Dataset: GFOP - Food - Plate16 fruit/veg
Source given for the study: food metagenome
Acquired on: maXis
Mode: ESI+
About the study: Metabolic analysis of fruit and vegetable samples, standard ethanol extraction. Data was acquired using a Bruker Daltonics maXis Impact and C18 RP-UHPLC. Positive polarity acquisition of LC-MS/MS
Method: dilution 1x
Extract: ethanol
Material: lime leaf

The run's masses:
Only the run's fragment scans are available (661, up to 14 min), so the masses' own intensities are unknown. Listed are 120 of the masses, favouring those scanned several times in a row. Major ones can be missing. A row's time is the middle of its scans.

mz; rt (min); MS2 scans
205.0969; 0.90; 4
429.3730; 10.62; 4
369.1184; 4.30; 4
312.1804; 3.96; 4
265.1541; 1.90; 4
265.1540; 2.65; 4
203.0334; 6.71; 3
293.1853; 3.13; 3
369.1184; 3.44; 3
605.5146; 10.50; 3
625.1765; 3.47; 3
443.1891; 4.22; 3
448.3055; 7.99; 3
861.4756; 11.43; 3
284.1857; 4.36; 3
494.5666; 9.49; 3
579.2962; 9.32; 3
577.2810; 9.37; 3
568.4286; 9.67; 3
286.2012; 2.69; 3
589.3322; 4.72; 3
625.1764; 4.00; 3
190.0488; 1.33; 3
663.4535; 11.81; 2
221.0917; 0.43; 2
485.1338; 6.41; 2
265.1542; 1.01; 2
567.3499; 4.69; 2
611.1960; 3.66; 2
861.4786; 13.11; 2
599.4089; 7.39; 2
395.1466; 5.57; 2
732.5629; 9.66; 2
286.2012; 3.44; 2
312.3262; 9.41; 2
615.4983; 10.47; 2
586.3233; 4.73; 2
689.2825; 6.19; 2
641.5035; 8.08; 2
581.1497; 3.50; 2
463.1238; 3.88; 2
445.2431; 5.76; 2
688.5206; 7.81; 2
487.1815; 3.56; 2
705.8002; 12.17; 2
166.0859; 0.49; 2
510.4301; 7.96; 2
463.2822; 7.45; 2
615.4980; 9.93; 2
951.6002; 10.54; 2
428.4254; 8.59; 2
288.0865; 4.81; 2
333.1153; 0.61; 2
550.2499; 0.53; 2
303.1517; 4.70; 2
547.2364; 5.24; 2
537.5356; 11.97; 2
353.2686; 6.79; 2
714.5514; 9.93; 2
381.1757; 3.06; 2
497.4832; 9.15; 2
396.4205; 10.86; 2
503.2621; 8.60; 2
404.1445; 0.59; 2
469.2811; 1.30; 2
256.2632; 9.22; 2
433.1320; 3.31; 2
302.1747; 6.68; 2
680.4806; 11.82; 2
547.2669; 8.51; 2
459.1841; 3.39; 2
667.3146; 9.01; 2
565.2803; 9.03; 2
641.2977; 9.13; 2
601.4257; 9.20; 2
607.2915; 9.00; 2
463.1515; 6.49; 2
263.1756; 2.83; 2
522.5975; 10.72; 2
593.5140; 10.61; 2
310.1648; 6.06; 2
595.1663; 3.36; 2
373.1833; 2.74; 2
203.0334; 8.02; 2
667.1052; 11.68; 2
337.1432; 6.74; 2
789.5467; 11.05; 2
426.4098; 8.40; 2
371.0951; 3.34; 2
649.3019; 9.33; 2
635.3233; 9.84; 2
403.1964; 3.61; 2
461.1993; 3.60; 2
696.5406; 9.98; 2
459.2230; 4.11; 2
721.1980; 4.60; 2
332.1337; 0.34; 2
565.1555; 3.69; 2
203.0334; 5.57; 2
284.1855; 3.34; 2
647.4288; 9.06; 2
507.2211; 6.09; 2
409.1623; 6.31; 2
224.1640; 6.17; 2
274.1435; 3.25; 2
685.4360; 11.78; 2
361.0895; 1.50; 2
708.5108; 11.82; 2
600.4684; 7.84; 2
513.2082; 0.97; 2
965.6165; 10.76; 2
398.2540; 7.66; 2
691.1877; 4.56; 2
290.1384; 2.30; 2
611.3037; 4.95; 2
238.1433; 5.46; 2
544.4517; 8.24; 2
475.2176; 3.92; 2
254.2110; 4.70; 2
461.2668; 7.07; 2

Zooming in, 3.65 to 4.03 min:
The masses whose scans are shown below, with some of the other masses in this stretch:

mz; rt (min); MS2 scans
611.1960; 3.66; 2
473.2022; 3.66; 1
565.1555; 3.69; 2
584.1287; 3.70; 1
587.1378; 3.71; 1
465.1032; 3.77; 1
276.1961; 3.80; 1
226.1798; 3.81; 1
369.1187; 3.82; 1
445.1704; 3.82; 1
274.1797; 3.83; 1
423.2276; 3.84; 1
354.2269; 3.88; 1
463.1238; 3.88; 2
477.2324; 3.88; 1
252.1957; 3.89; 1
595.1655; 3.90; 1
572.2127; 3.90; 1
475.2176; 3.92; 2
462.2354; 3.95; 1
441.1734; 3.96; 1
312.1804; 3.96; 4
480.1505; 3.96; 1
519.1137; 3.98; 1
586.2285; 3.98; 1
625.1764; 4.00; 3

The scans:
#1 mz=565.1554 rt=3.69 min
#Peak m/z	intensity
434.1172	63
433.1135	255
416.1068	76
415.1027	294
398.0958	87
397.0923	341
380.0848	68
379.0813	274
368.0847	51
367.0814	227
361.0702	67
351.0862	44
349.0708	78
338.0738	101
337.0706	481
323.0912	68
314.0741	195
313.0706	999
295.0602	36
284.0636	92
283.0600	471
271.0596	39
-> Ion formula C26H29O14+; adduct and structure open.
Peak assignments: 283.0600 C16H11O5+; 313.0706 C17H13O6+; 323.0912 C19H15O5+; 337.0706 C19H13O6+; 351.0862 C20H15O6+; 367.0814 C20H15O7+; 397.0923 C21H17O8+; 415.1027 C21H19O9+; 433.1135 C21H21O10+

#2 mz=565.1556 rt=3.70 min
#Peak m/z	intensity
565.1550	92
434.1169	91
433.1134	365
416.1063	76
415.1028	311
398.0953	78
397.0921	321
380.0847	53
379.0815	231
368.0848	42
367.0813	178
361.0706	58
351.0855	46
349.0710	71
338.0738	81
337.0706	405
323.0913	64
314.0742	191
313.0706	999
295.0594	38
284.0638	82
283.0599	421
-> Ion formula C26H29O14+; adduct and structure open.
Peak assignments: 283.0599 C16H11O5+; 313.0706 C17H13O6+; 323.0913 C19H15O5+; 337.0706 C19H13O6+; 351.0855 C20H15O6+; 367.0813 C20H15O7+; 397.0921 C21H17O8+; 415.1028 C21H19O9+; 433.1134 C21H21O10+; 565.1550 C26H29O14+ (precursor)

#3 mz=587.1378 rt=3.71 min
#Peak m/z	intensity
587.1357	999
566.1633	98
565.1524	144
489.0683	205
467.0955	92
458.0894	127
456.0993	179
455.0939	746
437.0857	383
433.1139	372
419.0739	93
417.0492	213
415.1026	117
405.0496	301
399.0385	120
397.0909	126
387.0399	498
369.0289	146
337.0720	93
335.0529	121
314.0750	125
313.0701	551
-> [M+Na]+ of C26H28O14; a weak lead is O=c1cc(-c2ccc(O)cc2)oc2c(C3OC(CO)C(O)C(O)C3OC3OC(CO)C(O)C3O)c(O)cc(O)c12 or something close to it. This ion alone may not settle the call.
Peak assignments: 313.0701 C17H13O6+; 433.1139 C21H21O10+; 455.0939 C21H20NaO10+; 489.0683 C22H17O13+; 587.1357 C26H28NaO14+ (precursor)

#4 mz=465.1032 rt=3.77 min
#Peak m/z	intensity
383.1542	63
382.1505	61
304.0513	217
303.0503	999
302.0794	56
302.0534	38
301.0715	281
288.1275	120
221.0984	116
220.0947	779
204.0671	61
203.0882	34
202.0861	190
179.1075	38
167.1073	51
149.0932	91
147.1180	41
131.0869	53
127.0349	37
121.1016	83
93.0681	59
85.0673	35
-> Ion formula C21H21O12+; adduct and structure open.

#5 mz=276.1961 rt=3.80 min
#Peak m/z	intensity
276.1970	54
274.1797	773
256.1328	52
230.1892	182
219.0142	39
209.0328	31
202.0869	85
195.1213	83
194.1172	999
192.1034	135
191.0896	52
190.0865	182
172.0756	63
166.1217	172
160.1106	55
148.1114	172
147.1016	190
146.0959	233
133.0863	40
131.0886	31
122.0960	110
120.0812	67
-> Likely formula C17H25NO2 ([M+H]+, ion C17H26NO2+).
Peak assignments: 120.0812 C8H10N+; 122.0960 C8H12N+; 146.0959 C10H12N+; 148.1114 C10H14N+; 166.1217 C10H16NO+; 190.0865 C11H12NO2+ (loss of C6H14); 194.1172 C11H16NO2+ (loss of C6H10); 230.1892 C16H24N+ (loss of CH2O2); 276.1970 C17H26NO2+ (precursor)

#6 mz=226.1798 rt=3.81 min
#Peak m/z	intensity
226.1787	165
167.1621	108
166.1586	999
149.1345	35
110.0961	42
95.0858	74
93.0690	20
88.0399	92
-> Likely formula C13H23NO2 ([M+H]+, ion C13H24NO2+).
Peak assignments: 88.0399 C3H6NO2+; 95.0858 C7H11+; 110.0961 C7H12N+; 166.1586 C11H20N+ (loss of C2H4O2); 226.1787 C13H24NO2+ (precursor)

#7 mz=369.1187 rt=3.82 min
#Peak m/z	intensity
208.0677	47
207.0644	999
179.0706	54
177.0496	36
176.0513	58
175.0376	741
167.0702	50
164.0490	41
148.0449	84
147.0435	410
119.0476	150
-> Ion formula C17H21O9+; adduct and structure open. Likely class: Cinnamic acids and derivatives.
Peak assignments: 147.0435 C9H7O2+; 167.0702 C9H11O3+; 175.0376 C10H7O3+; 179.0706 C10H11O3+; 207.0644 C11H11O4+

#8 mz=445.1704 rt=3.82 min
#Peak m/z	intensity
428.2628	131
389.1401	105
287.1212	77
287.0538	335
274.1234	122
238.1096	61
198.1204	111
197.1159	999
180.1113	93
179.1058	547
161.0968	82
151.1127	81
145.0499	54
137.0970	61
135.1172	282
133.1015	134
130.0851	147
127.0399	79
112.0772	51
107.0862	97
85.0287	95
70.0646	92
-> Tentative composition C20H29O11+.
Peak assignments: 85.0287 C4H5O2+; 107.0862 C8H11+; 133.1015 C10H13+; 135.1172 C10H15+; 145.0499 C6H9O4+; 161.0968 C11H13O+; 179.1058 C11H15O2+; 197.1159 C11H17O3+

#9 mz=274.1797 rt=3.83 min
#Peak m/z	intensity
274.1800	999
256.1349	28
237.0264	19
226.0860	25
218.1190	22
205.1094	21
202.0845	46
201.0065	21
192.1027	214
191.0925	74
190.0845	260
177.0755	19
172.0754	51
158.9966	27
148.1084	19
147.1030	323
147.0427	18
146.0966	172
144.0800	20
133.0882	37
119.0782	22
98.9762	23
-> Tentative composition C17H24NO2+.
Peak assignments: 144.0800 C10H10N+; 146.0966 C10H12N+; 147.1030 C10H13N+•; 172.0754 C11H10NO+; 191.0925 C11H13NO2+•; 192.1027 C11H14NO2+ (loss of C6H10); 274.1800 C17H24NO2+ (precursor)

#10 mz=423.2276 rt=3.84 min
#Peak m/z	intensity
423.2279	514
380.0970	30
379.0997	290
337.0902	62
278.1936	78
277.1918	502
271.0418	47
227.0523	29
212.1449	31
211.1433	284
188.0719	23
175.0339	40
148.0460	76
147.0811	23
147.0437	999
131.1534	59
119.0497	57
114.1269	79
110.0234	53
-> Likely formula C25H30N2O4 ([M+H]+, ion C25H31N2O4+).
Peak assignments: 110.0234 C5H4NO2+; 114.1269 C7H16N+; 119.0497 C8H7O+; 131.1534 C7H19N2+; 147.0437 C9H7O2+; 211.1433 C11H19N2O2+; 277.1918 C16H25N2O2+; 423.2279 C25H31N2O4+ (precursor)

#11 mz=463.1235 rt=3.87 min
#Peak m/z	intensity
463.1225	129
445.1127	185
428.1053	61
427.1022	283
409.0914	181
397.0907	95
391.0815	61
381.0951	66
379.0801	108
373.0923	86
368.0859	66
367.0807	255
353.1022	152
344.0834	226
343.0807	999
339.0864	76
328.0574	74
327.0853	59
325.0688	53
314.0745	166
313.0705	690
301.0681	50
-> Ion formula C22H23O11+; adduct and structure open. Likely class: Flavonoids.
Peak assignments: 313.0705 C17H13O6+; 325.0688 C18H13O6+; 327.0853 C18H15O6+; 339.0864 C19H15O6+; 343.0807 C18H15O7+; 353.1022 C20H17O6+; 367.0807 C20H15O7+; 373.0923 C19H17O8+ (loss of C3H6O3); 379.0801 C21H15O7+; 381.0951 C21H17O7+; 391.0815 C22H15O7+; 397.0907 C21H17O8+; 409.0914 C22H17O8+ (loss of 3 H2O); 427.1022 C22H19O9+ (loss of 2 H2O); 445.1127 C22H21O10+ (loss of H2O); 463.1225 C22H23O11+ (precursor)

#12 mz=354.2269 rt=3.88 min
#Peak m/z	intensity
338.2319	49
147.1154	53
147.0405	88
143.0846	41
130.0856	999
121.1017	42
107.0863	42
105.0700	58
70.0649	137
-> Tentative composition C19H32NO5+.
Peak assignments: 70.0649 C4H8N+; 105.0700 C8H9+; 107.0863 C8H11+; 121.1017 C9H13+; 130.0856 C6H12NO2+; 143.0846 C11H11+
Ranked candidates for C19H31NO5 [M+H]+: CC(C)=CCCC(C)=CCOC(CO)C(=O)N1C(=O)OCC1C(C)C, p=0.11; CC=CCCC(CC1OC(=O)C1CCCCCC)OC(=O)CNC=O, p=0.04; not listed, p=0.85

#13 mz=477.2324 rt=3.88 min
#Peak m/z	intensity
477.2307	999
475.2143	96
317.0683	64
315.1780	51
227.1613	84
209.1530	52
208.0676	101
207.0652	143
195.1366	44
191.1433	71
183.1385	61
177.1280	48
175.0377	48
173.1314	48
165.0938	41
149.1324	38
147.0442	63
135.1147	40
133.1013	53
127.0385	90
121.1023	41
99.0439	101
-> Mass differences fit C6H10O5 to 315.1780. Low-mass fragments fit 149.1324 C11H17+, 133.1013 C10H13+.

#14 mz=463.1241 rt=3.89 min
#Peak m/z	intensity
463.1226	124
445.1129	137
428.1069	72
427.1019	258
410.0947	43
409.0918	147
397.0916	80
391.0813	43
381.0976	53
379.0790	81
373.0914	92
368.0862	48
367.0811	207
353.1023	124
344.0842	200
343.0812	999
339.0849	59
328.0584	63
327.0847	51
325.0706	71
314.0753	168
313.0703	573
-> Ion formula C22H23O11+; adduct and structure open. Likely class: Flavonoids.
Peak assignments: 313.0703 C17H13O6+; 325.0706 C18H13O6+; 327.0847 C18H15O6+; 339.0849 C19H15O6+; 343.0812 C18H15O7+; 353.1023 C20H17O6+; 367.0811 C20H15O7+; 373.0914 C19H17O8+ (loss of C3H6O3); 379.0790 C21H15O7+; 381.0976 C21H17O7+; 391.0813 C22H15O7+; 397.0916 C21H17O8+; 409.0918 C22H17O8+ (loss of 3 H2O); 427.1019 C22H19O9+ (loss of 2 H2O); 445.1129 C22H21O10+ (loss of H2O); 463.1226 C22H23O11+ (precursor)

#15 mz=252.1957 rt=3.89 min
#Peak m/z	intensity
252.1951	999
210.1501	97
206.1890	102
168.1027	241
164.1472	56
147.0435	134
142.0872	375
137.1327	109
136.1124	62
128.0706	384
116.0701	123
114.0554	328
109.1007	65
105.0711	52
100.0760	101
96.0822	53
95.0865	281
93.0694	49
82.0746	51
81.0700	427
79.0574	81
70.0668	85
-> Ion formula C15H26NO2+; adduct and structure open.
Peak assignments: 81.0700 C6H9+; 93.0694 C7H9+; 100.0760 C5H10NO+; 109.1007 C8H13+; 114.0554 C5H8NO2+; 116.0701 C5H10NO2+; 128.0706 C6H10NO2+; 136.1124 C9H14N+; 137.1327 C10H17+; 206.1890 C14H24N+ (loss of CH2O2); 252.1951 C15H26NO2+ (precursor)

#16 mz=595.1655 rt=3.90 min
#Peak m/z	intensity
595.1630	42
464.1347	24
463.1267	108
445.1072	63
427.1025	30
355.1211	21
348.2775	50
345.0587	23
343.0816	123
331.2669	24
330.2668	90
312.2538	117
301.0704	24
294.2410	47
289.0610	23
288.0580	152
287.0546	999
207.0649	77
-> [M]+ of C27H31O15; probably Cyanidin-3-O-rutinoside, CC1OC(OCC2OC(Oc3cc4c(O)cc(O)cc4[o+]c3-c3ccc(O)c(O)c3)C(O)C(O)C2O)C(O)C(O)C1O or a near isomer. Likely class: Flavonoids.
Peak assignments: 207.0649 C11H11O4+; 287.0546 C15H11O6+; 343.0816 C18H15O7+; 595.1630 C27H31O15+ (precursor)
Ranked candidates: Cyanidin-3-O-rutinoside, CC1OC(OCC2OC(Oc3cc4c(O)cc(O)cc4[o+]c3-c3ccc(O)c(O)c3)C(O)C(O)C2O)C(O)C(O)C1O as [M]+, p=0.45; CC1OC(OC2C(CO)OC(Oc3cc4c(O)cc(O)cc4[o+]c3-c3ccc(O)c(O)c3)C(O)C2O)C(O)C(O)C1O as [M]+, p=0.14; Veronicastroside, CC1OC(OC2C(Oc3cc(O)c4c(=O)cc(-c5ccc(O)c(O)c5)oc4c3)OC(CO)C(O)C2O)C(O)C(O)C1O as [M+H]+, p=0.05; CC1OC(Oc2cc3c(O)cc(O)cc3[o+]c2-c2ccc(O)c(O)c2)C(O)C(O)C1OC1OC(CO)C(O)C(O)C1O as [M]+, p=0.04; not listed, p=0.32

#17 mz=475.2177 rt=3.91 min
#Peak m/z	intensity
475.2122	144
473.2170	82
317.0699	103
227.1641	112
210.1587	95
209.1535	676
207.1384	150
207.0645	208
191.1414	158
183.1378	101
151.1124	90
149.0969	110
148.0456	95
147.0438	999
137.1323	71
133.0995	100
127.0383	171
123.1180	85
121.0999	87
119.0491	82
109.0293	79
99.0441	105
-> Tentative composition C22H35O11+.
Peak assignments: 99.0441 C5H7O2+; 119.0491 C8H7O+; 121.0999 C9H13+; 127.0383 C6H7O3+; 137.1323 C10H17+; 147.0438 C9H7O2+; 151.1124 C10H15O+; 183.1378 C11H19O2+; 207.0645 C11H11O4+; 207.1384 C13H19O2+; 209.1535 C13H21O2+; 227.1641 C13H23O3+; 475.2122 C22H35O11+ (precursor)

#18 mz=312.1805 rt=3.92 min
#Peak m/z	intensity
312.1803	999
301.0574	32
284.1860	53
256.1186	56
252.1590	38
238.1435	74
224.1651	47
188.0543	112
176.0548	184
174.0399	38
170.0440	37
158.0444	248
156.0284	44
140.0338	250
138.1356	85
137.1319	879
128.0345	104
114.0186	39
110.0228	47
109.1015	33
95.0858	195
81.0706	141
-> Likely formula C16H25NO5 ([M+H]+, ion C16H26NO5+).
Peak assignments: 81.0706 C6H9+; 95.0858 C7H11+; 110.0228 C5H4NO2+; 114.0186 C4H4NO3+; 128.0345 C5H6NO3+; 137.1319 C10H17+; 140.0338 C6H6NO3+; 156.0284 C6H6NO4+; 158.0444 C6H8NO4+; 170.0440 C7H8NO4+; 174.0399 C6H8NO5+; 176.0548 C6H10NO5+; 188.0543 C7H10NO5+; 224.1651 C13H22NO2+ (loss of C3H4O3); 238.1435 C13H20NO3+ (loss of C3H6O2); 252.1590 C14H22NO3+ (loss of C2H4O2); 256.1186 C12H18NO5+ (loss of C4H8); 284.1860 C15H26NO4+ (loss of CO); 312.1803 C16H26NO5+ (precursor)

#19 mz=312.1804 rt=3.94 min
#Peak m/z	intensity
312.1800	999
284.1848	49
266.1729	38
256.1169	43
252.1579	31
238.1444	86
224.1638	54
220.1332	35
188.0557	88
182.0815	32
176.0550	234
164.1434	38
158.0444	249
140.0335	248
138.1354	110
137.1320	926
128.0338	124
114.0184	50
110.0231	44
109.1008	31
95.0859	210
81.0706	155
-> Likely formula C16H25NO5 ([M+H]+, ion C16H26NO5+).
Peak assignments: 81.0706 C6H9+; 95.0859 C7H11+; 110.0231 C5H4NO2+; 114.0184 C4H4NO3+; 128.0338 C5H6NO3+; 137.1320 C10H17+; 140.0335 C6H6NO3+; 158.0444 C6H8NO4+; 164.1434 C11H18N+; 176.0550 C6H10NO5+; 188.0557 C7H10NO5+; 224.1638 C13H22NO2+ (loss of C3H4O3); 238.1444 C13H20NO3+ (loss of C3H6O2); 256.1169 C12H18NO5+ (loss of C4H8); 266.1729 C15H24NO3+ (loss of CH2O2); 284.1848 C15H26NO4+ (loss of CO); 312.1800 C16H26NO5+ (precursor)

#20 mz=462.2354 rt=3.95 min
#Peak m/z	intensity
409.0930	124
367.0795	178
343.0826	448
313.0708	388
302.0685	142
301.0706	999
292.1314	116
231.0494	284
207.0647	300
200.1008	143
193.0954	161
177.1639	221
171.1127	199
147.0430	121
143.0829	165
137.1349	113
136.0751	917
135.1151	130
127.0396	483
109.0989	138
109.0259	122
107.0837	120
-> Low-mass fragments fit 127.0396 C6H7O3+.

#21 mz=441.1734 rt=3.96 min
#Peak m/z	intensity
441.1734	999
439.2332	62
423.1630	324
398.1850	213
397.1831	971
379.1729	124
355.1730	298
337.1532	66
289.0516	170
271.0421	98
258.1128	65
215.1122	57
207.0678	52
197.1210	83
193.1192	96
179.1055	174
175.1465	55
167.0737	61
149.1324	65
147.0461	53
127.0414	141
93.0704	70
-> Likely formula C19H30O10 ([M+Na]+, ion C19H30NaO10+).
Peak assignments: 93.0704 C7H9+; 149.1324 C11H17+; 179.1055 C11H15O2+; 193.1192 C10H18NaO2+; 271.0421 C9H12NaO8+; 289.0516 C9H14NaO9+; 355.1730 C16H28NaO7+ (loss of C3H2O3); 379.1729 C18H28NaO7+ (loss of CH2O3); 397.1831 C18H30NaO8+ (loss of CO2); 423.1630 C19H28NaO9+ (loss of H2O); 441.1734 C19H30NaO10+ (precursor)
Ranked candidates for C19H30O10 [M+Na]+: CC(C)C1=CC(OC2OC(COC(=O)CC(=O)O)C(O)C(O)C2O)C(C)(O)CC1, p=0.12; C=CC(C)(O)CCC=C(C)COC1OC(COC(=O)CC(=O)O)C(O)C(O)C1O (in silico), p=0.08; not listed, p=0.80

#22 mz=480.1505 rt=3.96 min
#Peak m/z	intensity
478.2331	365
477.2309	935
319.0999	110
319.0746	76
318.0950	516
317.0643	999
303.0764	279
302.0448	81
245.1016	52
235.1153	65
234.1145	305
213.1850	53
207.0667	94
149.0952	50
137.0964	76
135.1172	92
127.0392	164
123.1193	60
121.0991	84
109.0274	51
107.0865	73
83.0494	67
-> Tentative composition C22H26NO11+.

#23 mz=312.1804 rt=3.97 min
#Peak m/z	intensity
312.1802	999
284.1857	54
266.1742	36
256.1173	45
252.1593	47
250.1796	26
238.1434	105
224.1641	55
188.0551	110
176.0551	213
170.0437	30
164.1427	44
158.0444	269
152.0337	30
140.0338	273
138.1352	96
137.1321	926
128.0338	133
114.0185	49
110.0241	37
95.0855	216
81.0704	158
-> Likely formula C16H25NO5 ([M+H]+, ion C16H26NO5+).
Peak assignments: 81.0704 C6H9+; 95.0855 C7H11+; 114.0185 C4H4NO3+; 128.0338 C5H6NO3+; 137.1321 C10H17+; 140.0338 C6H6NO3+; 158.0444 C6H8NO4+; 164.1427 C11H18N+; 176.0551 C6H10NO5+; 188.0551 C7H10NO5+; 224.1641 C13H22NO2+ (loss of C3H4O3); 238.1434 C13H20NO3+ (loss of C3H6O2); 252.1593 C14H22NO3+ (loss of C2H4O2); 256.1173 C12H18NO5+ (loss of C4H8); 284.1857 C15H26NO4+ (loss of CO); 312.1802 C16H26NO5+ (precursor)

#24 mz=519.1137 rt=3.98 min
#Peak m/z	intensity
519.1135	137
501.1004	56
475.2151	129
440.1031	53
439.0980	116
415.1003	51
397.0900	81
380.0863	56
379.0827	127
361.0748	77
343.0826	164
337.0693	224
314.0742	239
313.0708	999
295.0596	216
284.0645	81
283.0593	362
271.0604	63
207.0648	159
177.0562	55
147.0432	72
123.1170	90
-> Likely formula C24H22O13 ([M+H]+, ion C24H23O13+).
Peak assignments: 123.1170 C9H15+; 147.0432 C9H7O2+; 207.0648 C11H11O4+; 271.0604 C15H11O5+; 283.0593 C16H11O5+; 295.0596 C17H11O5+; 313.0708 C17H13O6+; 337.0693 C19H13O6+; 343.0826 C18H15O7+; 361.0748 C14H17O11+; 379.0827 C21H15O7+; 397.0900 C21H17O8+; 415.1003 C21H19O9+; 501.1004 C24H21O12+ (loss of H2O); 519.1135 C24H23O13+ (precursor)

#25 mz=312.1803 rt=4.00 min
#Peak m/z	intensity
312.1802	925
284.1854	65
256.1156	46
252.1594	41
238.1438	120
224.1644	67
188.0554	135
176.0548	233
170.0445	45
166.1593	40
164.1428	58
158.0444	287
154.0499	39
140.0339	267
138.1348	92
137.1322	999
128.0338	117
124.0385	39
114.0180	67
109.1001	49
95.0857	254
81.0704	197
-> Likely formula C16H25NO5 ([M+H]+, ion C16H26NO5+).
Peak assignments: 81.0704 C6H9+; 95.0857 C7H11+; 109.1001 C8H13+; 114.0180 C4H4NO3+; 128.0338 C5H6NO3+; 137.1322 C10H17+; 140.0339 C6H6NO3+; 158.0444 C6H8NO4+; 164.1428 C11H18N+; 166.1593 C11H20N+; 170.0445 C7H8NO4+; 176.0548 C6H10NO5+; 188.0554 C7H10NO5+; 224.1644 C13H22NO2+ (loss of C3H4O3); 238.1438 C13H20NO3+ (loss of C3H6O2); 252.1594 C14H22NO3+ (loss of C2H4O2); 284.1854 C15H26NO4+ (loss of CO); 312.1802 C16H26NO5+ (precursor)

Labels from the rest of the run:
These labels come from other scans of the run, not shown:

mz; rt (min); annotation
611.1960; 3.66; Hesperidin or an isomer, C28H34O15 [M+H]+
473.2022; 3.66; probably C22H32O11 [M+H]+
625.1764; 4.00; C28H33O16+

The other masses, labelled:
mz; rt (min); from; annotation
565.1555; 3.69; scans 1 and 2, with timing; probably [M+H]+ of the molecule that gives 587.1378 (C26H28O14)
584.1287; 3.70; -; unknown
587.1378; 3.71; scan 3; tentatively O=c1cc(-c2ccc(O)cc2)oc2c(C3OC(CO)C(O)C(O)C3OC3OC(CO)C(O)C3O)c(O)cc(O)c12 or an isomer, C26H28O14 [M+Na]+
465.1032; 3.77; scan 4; probably C21H21O12+
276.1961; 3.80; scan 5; probably C17H25NO2 [M+H]+
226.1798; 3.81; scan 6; probably C13H23NO2 [M+H]+
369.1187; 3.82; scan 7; C17H21O9+
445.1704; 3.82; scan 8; tentatively C20H29O11+
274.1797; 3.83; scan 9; tentatively C17H24NO2+
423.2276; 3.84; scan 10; probably C25H30N2O4 [M+H]+
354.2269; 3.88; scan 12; tentatively C19H32NO5+
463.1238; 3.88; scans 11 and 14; C22H23O11+
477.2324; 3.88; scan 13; unknown
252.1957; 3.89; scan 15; C15H26NO2+
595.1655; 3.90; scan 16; likely Cyanidin-3-O-rutinoside or an isomer, C27H31O15 [M]+
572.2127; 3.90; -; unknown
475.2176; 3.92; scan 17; tentatively C22H35O11+
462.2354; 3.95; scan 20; unknown
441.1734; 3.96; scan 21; probably C19H30O10 [M+Na]+
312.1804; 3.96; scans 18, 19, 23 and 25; probably C16H25NO5 [M+H]+
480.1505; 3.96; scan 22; tentatively C22H26NO11+
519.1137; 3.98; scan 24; probably C24H22O13 [M+H]+
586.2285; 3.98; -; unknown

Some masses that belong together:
- At 3.71 min, 2 masses probably come from one molecule, tentatively O=c1cc(-c2ccc(O)cc2)oc2c(C3OC(CO)C(O)C(O)C3OC3OC(CO)C(O)C3O)c(O)cc(O)c12 or an isomer (C26H28O14): 587.1378 [M+Na]+ and 565.1555 [M+H]+.